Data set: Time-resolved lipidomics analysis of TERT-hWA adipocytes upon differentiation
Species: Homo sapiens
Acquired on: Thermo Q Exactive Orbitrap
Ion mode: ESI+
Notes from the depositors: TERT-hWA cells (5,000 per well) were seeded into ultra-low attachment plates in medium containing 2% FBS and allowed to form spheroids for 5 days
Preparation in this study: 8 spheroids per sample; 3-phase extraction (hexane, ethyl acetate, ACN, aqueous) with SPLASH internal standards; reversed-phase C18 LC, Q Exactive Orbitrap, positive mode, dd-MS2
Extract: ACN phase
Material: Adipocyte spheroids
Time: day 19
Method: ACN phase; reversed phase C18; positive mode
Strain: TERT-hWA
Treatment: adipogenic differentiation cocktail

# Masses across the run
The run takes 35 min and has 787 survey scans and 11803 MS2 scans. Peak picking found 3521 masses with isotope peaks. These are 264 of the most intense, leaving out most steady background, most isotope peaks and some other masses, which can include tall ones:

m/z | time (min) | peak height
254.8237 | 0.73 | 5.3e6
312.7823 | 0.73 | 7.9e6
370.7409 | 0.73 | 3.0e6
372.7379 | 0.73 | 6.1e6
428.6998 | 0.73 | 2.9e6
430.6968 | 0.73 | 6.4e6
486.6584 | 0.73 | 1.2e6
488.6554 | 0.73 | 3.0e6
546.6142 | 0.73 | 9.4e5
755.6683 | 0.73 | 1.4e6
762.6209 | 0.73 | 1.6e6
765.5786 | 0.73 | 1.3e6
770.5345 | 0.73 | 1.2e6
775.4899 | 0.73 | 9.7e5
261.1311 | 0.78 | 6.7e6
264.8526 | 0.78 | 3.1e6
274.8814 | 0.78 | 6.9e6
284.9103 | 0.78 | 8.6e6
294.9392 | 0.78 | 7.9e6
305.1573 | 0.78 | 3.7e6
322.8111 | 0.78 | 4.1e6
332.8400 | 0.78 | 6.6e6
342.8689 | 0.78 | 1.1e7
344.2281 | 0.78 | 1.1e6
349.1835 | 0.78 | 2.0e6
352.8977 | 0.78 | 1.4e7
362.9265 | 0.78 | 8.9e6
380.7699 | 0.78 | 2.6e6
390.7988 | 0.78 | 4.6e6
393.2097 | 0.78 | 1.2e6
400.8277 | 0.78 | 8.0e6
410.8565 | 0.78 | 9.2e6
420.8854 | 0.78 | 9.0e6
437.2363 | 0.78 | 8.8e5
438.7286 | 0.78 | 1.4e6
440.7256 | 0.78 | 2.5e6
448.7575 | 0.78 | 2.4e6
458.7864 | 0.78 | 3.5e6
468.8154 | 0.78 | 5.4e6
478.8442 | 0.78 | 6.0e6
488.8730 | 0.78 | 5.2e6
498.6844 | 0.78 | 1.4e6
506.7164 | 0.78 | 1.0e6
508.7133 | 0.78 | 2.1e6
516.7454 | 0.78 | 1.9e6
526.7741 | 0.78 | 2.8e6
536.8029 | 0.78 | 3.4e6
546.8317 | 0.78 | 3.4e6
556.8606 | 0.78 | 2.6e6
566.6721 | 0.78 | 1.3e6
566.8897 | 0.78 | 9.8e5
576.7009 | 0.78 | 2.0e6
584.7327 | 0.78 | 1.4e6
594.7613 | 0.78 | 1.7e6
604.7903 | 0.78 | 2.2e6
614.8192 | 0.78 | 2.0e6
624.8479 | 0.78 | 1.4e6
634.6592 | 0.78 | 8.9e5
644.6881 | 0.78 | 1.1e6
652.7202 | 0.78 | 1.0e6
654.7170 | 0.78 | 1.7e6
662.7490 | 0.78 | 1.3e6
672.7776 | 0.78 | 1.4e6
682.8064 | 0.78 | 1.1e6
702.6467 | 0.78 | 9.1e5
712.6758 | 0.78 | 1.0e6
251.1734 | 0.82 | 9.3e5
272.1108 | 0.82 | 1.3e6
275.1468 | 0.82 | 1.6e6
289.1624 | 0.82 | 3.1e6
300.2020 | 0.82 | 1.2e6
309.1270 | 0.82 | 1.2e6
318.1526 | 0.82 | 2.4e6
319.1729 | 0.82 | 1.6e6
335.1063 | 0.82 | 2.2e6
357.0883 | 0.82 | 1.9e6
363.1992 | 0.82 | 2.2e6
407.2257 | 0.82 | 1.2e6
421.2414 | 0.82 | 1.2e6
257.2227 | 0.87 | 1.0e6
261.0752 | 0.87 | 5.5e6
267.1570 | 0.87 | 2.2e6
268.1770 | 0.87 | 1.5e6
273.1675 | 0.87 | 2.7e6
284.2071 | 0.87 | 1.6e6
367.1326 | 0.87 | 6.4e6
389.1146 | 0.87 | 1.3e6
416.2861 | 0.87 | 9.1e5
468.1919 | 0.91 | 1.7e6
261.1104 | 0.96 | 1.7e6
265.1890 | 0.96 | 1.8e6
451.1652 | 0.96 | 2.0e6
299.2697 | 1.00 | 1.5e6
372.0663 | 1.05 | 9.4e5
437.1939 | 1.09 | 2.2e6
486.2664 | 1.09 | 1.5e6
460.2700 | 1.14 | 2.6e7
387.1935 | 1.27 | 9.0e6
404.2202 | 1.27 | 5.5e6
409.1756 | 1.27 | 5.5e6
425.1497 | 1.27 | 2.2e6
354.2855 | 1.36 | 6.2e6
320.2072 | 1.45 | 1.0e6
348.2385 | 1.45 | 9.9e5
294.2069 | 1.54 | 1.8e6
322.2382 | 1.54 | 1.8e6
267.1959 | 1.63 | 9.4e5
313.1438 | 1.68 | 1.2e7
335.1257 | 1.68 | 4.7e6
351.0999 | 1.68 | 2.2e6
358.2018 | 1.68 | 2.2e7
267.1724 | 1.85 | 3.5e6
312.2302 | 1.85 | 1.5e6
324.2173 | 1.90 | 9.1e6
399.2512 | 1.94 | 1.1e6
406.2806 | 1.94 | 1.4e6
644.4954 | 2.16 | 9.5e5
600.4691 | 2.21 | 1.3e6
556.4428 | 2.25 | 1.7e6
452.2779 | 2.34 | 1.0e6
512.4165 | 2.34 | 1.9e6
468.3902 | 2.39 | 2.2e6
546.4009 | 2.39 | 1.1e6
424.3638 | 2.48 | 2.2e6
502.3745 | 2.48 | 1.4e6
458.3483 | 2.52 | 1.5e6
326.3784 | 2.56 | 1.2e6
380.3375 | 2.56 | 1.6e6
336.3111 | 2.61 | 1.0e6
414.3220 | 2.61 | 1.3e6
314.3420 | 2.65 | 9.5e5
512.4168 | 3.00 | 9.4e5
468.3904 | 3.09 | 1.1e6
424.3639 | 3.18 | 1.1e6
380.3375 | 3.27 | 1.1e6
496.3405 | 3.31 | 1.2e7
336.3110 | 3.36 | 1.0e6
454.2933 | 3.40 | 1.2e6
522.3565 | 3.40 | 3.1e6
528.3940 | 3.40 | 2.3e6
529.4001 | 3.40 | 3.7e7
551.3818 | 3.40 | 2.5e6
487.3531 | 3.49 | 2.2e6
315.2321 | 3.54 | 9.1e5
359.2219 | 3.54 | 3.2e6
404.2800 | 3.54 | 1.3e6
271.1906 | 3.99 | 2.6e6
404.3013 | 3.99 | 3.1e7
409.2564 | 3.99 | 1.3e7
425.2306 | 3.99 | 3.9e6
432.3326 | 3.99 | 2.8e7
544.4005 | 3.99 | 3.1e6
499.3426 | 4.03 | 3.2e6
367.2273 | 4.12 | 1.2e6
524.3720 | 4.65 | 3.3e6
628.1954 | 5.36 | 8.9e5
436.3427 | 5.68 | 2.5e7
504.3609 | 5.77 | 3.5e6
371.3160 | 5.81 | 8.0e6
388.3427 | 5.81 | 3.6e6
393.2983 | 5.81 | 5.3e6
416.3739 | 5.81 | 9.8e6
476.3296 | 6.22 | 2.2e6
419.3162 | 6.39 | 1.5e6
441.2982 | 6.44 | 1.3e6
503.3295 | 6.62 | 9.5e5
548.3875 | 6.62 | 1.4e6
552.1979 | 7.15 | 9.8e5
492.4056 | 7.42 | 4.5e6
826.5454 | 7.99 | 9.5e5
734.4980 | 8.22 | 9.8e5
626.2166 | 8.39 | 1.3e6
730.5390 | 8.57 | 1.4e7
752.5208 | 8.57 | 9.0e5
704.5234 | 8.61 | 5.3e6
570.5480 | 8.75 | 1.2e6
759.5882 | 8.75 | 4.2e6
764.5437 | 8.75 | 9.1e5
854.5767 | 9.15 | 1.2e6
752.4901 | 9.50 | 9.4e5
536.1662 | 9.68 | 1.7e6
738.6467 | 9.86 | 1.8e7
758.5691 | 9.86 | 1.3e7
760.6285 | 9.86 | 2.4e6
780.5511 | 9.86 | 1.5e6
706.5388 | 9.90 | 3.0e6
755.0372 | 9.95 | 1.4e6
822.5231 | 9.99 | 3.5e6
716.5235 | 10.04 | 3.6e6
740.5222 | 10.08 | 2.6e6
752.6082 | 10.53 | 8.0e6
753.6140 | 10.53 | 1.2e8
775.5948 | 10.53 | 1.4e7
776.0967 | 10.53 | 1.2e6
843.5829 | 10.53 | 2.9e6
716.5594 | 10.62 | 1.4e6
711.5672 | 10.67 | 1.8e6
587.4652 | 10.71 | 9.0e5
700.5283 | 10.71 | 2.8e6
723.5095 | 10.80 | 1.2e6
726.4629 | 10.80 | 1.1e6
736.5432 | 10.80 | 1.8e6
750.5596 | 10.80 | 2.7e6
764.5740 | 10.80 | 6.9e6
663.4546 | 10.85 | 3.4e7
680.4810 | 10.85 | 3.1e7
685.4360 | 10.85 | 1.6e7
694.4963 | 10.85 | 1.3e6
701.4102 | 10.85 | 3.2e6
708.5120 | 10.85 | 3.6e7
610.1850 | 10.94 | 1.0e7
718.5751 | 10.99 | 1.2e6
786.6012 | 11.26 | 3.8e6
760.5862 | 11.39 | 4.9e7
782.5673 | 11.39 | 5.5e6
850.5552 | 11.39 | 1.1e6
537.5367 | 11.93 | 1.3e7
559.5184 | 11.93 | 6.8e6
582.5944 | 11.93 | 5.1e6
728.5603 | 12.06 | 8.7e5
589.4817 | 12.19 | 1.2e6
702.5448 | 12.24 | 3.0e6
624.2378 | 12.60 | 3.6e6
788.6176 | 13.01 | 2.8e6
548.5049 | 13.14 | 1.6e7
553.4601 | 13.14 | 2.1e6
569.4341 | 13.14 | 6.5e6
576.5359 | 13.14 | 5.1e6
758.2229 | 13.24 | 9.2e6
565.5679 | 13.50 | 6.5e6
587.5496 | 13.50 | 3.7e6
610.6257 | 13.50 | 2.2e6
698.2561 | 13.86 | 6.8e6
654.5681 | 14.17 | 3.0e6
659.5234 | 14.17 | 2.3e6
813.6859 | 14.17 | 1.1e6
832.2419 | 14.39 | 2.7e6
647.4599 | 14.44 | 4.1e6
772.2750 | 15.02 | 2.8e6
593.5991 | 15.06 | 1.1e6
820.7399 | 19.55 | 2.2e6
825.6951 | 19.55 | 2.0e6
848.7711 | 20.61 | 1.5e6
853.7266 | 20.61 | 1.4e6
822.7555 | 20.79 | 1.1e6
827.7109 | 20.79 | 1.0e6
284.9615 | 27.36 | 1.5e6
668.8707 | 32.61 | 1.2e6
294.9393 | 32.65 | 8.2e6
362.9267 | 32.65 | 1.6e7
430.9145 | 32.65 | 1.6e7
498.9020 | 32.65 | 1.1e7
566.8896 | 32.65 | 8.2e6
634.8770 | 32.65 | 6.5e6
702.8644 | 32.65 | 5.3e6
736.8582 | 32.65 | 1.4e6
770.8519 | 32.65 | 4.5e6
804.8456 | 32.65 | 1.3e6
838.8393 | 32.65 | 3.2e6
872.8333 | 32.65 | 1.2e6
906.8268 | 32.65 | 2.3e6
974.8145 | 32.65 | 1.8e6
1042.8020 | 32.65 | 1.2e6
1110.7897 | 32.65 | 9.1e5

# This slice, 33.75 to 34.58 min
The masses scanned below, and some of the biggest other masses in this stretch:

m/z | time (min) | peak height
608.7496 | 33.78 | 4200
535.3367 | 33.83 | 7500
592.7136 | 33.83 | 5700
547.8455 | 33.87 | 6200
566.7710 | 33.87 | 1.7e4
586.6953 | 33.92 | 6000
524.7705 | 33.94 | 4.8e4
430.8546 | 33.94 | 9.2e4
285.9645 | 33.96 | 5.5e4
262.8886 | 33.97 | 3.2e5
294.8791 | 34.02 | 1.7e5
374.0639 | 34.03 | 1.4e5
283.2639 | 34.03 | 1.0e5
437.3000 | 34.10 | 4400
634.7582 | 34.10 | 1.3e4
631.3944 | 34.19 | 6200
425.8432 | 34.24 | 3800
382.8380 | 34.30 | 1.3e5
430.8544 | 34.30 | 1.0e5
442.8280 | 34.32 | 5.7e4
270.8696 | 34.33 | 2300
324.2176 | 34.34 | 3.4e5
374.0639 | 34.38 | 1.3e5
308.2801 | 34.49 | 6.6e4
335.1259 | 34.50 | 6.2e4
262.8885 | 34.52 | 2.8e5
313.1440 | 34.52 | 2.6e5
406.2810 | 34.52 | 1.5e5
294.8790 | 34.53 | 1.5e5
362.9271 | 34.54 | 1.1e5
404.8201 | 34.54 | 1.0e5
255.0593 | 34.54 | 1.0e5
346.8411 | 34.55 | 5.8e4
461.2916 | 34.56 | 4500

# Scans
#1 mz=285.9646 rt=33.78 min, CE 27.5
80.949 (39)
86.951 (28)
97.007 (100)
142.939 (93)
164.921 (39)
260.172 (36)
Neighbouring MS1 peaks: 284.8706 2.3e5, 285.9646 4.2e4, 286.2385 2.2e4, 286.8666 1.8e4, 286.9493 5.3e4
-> Likely inorganic or metal-containing ion. A better scan would help confirm this. The spectrum may be mixed.

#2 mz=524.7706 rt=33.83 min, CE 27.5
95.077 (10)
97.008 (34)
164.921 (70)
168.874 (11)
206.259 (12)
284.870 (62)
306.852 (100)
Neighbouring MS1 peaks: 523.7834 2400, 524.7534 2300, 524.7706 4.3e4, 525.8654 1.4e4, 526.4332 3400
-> Likely inorganic or metal-containing ion.

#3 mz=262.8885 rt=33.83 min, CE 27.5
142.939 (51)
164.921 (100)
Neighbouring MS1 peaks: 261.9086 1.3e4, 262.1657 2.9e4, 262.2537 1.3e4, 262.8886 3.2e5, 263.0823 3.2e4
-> Likely inorganic or metal-containing ion.

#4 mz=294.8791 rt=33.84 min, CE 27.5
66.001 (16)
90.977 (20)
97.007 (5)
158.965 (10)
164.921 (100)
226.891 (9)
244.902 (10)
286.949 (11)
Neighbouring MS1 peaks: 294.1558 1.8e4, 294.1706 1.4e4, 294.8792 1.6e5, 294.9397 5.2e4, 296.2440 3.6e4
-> Likely inorganic or metal-containing ion.

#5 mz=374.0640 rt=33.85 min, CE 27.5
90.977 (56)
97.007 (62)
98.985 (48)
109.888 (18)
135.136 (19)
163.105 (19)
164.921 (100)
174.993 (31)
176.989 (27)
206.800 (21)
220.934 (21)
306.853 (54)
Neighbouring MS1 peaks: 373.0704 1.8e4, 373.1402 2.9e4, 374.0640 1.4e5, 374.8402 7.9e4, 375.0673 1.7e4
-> Likely inorganic or metal-containing ion.

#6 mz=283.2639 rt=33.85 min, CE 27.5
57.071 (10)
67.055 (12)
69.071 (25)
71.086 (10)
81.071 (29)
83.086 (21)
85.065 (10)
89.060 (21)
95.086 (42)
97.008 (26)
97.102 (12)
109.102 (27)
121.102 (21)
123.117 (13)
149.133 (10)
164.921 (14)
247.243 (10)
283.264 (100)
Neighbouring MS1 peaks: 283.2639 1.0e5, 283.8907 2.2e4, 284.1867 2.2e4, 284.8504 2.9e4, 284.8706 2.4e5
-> Ion C18H35O2+, likely [M+H]+ of C18H34O2; structure open.
Assigned peaks: 283.264 = C18H35O2+ (precursor) | 247.243 = C18H31+ (loss of 2 H2O) | 149.133 = C11H17+ | 123.117 = C9H15+ | 121.102 = C9H13+ | 109.102 = C8H13+ | 97.102 = C7H13+ | 95.086 = C7H11+ | 85.065 = C5H9O+ | 83.086 = C6H11+ | 81.071 = C6H9+ | 71.086 = C5H11+ | 69.071 = C5H9+ | 67.055 = C5H7+ | 57.071 = C4H9+

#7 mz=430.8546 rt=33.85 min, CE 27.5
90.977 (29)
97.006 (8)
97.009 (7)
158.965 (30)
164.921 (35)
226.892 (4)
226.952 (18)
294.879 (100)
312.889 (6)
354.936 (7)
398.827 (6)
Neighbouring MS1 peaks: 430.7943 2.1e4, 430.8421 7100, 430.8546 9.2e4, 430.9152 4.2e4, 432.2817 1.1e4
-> Likely inorganic or metal-containing ion.

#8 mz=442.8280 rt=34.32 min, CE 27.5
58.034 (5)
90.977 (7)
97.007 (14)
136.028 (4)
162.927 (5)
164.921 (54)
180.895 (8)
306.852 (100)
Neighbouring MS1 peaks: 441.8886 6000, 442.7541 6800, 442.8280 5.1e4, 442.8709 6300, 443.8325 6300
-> Likely inorganic or metal-containing ion.

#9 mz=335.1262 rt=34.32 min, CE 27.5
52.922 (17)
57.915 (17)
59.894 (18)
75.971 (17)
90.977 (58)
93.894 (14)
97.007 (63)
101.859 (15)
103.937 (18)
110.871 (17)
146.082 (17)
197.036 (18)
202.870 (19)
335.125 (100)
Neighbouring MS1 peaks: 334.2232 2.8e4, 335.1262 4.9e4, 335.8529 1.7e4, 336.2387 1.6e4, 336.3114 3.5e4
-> Ion formula C19H20NaO4+; adduct and structure open. This ion alone may not settle the call. Much of the strong signal is not assigned to this ion.

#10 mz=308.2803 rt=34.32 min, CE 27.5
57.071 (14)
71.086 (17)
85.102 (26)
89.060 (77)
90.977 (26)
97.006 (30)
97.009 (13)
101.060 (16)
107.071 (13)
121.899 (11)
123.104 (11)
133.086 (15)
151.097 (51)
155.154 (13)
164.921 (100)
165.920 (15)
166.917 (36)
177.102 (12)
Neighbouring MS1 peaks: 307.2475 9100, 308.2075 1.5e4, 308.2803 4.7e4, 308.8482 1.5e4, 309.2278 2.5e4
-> Ion C16H38NO4+, likely [M+NH4]+ of C16H34O4; structure open. Much of the strong signal is not assigned to this ion.

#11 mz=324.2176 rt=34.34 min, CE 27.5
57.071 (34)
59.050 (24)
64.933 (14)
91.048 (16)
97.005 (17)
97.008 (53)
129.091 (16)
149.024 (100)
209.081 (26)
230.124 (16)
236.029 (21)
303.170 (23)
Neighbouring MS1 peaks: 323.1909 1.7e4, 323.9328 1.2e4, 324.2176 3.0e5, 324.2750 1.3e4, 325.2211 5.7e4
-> Ion formula C18H30NO4+; adduct and structure open. A better scan would help confirm this.
Chance of each structure for C18H26O4 [M+NH4]+: 2-O-heptyl 1-O-propyl benzene-1,2-dicarboxylate, CCCCCCCOC(=O)c1ccccc1C(=O)OCCC: 13% | CCCOC(=O)c1ccccc1C(=O)OC(C(C)C)C(C)C: 5% | 4-O-heptyl 1-O-propyl benzene-1,4-dicarboxylate, CCCCCCCOC(=O)c1ccc(C(=O)OCCC)cc1: 4% | not listed: 78%
Assigned peaks: 209.081 = C11H13O4+ | 149.024 = C8H5O3+ | 129.091 = C7H13O2+ | 59.050 = C3H7O+ | 57.071 = C4H9+

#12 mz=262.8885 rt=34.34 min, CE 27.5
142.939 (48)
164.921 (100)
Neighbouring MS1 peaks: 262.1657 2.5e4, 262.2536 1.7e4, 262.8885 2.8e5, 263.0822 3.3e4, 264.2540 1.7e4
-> Likely inorganic or metal-containing ion.

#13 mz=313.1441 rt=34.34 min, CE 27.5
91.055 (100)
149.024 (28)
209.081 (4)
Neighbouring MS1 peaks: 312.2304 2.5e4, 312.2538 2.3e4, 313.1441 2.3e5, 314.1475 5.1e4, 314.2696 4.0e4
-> [M+H]+ of C19H20O4; probably Benzyl butyl phthalate, CCCCOC(=O)c1ccccc1C(=O)OCc1ccccc1 or a near isomer.
Assigned peaks: 209.081 = C11H13O4+ | 149.024 = C8H5O3+ | 91.055 = C7H7+

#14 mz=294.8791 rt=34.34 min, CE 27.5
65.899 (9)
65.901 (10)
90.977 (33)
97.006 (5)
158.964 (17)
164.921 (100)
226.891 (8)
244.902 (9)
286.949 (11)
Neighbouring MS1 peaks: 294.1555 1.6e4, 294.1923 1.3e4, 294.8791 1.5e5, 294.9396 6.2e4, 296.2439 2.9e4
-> Likely inorganic or metal-containing ion.

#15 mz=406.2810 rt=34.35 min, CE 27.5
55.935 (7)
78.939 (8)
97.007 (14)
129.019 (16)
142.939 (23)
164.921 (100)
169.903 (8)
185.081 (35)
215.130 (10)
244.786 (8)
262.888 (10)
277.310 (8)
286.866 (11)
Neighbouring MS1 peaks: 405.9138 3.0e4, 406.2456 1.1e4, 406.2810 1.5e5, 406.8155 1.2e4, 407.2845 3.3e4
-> Tentative composition C20H40NO7+. The call may need more than this one scan. Much of the strong signal is not assigned to this ion.

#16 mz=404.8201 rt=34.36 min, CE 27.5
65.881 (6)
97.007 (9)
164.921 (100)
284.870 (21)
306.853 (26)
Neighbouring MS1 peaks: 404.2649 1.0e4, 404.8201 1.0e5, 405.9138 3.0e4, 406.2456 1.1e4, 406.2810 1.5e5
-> Likely inorganic or metal-containing ion.

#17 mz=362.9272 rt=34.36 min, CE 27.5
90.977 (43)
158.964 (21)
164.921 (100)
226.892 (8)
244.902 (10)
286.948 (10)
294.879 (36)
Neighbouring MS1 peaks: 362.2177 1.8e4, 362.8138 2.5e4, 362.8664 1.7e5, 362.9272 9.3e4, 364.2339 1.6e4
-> Likely salt cluster ion. The spectrum may be mixed.

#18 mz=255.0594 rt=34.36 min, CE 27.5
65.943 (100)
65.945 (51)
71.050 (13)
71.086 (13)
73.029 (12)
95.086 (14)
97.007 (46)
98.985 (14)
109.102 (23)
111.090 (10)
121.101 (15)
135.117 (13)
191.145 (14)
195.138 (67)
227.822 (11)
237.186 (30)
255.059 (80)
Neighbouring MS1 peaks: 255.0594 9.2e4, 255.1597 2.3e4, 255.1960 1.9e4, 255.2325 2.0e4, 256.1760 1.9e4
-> No confident formula. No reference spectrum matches.

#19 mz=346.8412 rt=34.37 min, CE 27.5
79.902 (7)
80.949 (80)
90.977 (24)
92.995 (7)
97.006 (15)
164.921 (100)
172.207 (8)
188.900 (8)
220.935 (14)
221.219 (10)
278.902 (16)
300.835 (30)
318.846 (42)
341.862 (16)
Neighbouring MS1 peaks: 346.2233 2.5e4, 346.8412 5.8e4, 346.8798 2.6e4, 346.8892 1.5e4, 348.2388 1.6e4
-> Likely inorganic or metal-containing ion.

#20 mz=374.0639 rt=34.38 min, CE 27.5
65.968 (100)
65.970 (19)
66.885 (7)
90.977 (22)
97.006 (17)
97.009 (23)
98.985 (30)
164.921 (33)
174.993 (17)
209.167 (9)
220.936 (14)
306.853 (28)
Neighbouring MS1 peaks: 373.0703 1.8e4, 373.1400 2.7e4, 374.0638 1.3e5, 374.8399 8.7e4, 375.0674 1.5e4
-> Likely inorganic or metal-containing ion.

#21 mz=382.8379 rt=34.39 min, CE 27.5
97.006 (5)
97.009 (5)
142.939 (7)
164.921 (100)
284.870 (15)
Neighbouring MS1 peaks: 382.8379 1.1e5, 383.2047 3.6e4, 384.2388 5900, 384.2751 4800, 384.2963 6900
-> Likely inorganic or metal-containing ion.

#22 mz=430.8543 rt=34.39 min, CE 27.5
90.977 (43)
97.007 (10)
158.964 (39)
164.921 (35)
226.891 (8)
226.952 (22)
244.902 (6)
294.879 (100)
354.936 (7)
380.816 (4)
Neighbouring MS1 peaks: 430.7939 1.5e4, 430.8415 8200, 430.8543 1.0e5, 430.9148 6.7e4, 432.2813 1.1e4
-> Likely inorganic or metal-containing ion.

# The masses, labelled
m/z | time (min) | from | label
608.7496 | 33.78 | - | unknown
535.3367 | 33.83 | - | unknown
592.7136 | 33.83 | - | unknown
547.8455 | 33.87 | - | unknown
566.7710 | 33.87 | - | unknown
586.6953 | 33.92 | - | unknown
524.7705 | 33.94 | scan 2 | probably an inorganic or metal-containing ion
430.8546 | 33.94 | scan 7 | probably an inorganic or metal-containing ion
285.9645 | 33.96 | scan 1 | probably an inorganic or metal-containing ion
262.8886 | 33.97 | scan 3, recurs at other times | probably an inorganic or metal-containing ion (perhaps background, or a peak's tail)
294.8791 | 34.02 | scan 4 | probably an inorganic or metal-containing ion
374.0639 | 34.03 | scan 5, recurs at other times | probably an inorganic or metal-containing ion (perhaps background, or a peak's tail)
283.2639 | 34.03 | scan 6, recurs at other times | probably C18H34O2 [M+H]+ (perhaps background, or a peak's tail)
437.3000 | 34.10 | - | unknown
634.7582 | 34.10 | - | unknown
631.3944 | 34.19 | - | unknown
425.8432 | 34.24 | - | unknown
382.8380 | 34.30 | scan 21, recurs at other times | probably an inorganic or metal-containing ion (perhaps background, or a peak's tail)
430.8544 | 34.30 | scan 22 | probably an inorganic or metal-containing ion
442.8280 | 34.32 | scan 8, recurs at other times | probably an inorganic or metal-containing ion (perhaps background, or a peak's tail)
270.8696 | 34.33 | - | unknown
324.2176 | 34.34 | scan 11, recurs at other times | probably C18H30NO4+ (perhaps background, or a peak's tail)
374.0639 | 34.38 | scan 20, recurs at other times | probably an inorganic or metal-containing ion (perhaps background, or a peak's tail)
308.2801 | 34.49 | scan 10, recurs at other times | probably C16H34O4 [M+NH4]+ (the spectrum may be mixed) (perhaps background, or a peak's tail)
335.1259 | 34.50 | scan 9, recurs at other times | probably C19H20NaO4+ (the spectrum may be mixed) (perhaps background, or a peak's tail)
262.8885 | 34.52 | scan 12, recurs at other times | probably an inorganic or metal-containing ion (perhaps background, or a peak's tail)
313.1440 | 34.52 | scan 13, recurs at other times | likely Benzyl butyl phthalate or an isomer, C19H20O4 [M+H]+, usually a lab contaminant (perhaps background, or a peak's tail)
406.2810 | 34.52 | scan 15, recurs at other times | tentatively C20H40NO7+ (the spectrum may be mixed) (perhaps background, or a peak's tail)
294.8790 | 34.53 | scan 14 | probably an inorganic or metal-containing ion
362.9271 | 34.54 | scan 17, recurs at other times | probably a salt cluster ion (perhaps background, or a peak's tail)
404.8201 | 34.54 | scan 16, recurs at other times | probably an inorganic or metal-containing ion (perhaps background, or a peak's tail)
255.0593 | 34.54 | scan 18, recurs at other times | unknown (perhaps background, or a peak's tail)
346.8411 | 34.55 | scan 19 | probably an inorganic or metal-containing ion
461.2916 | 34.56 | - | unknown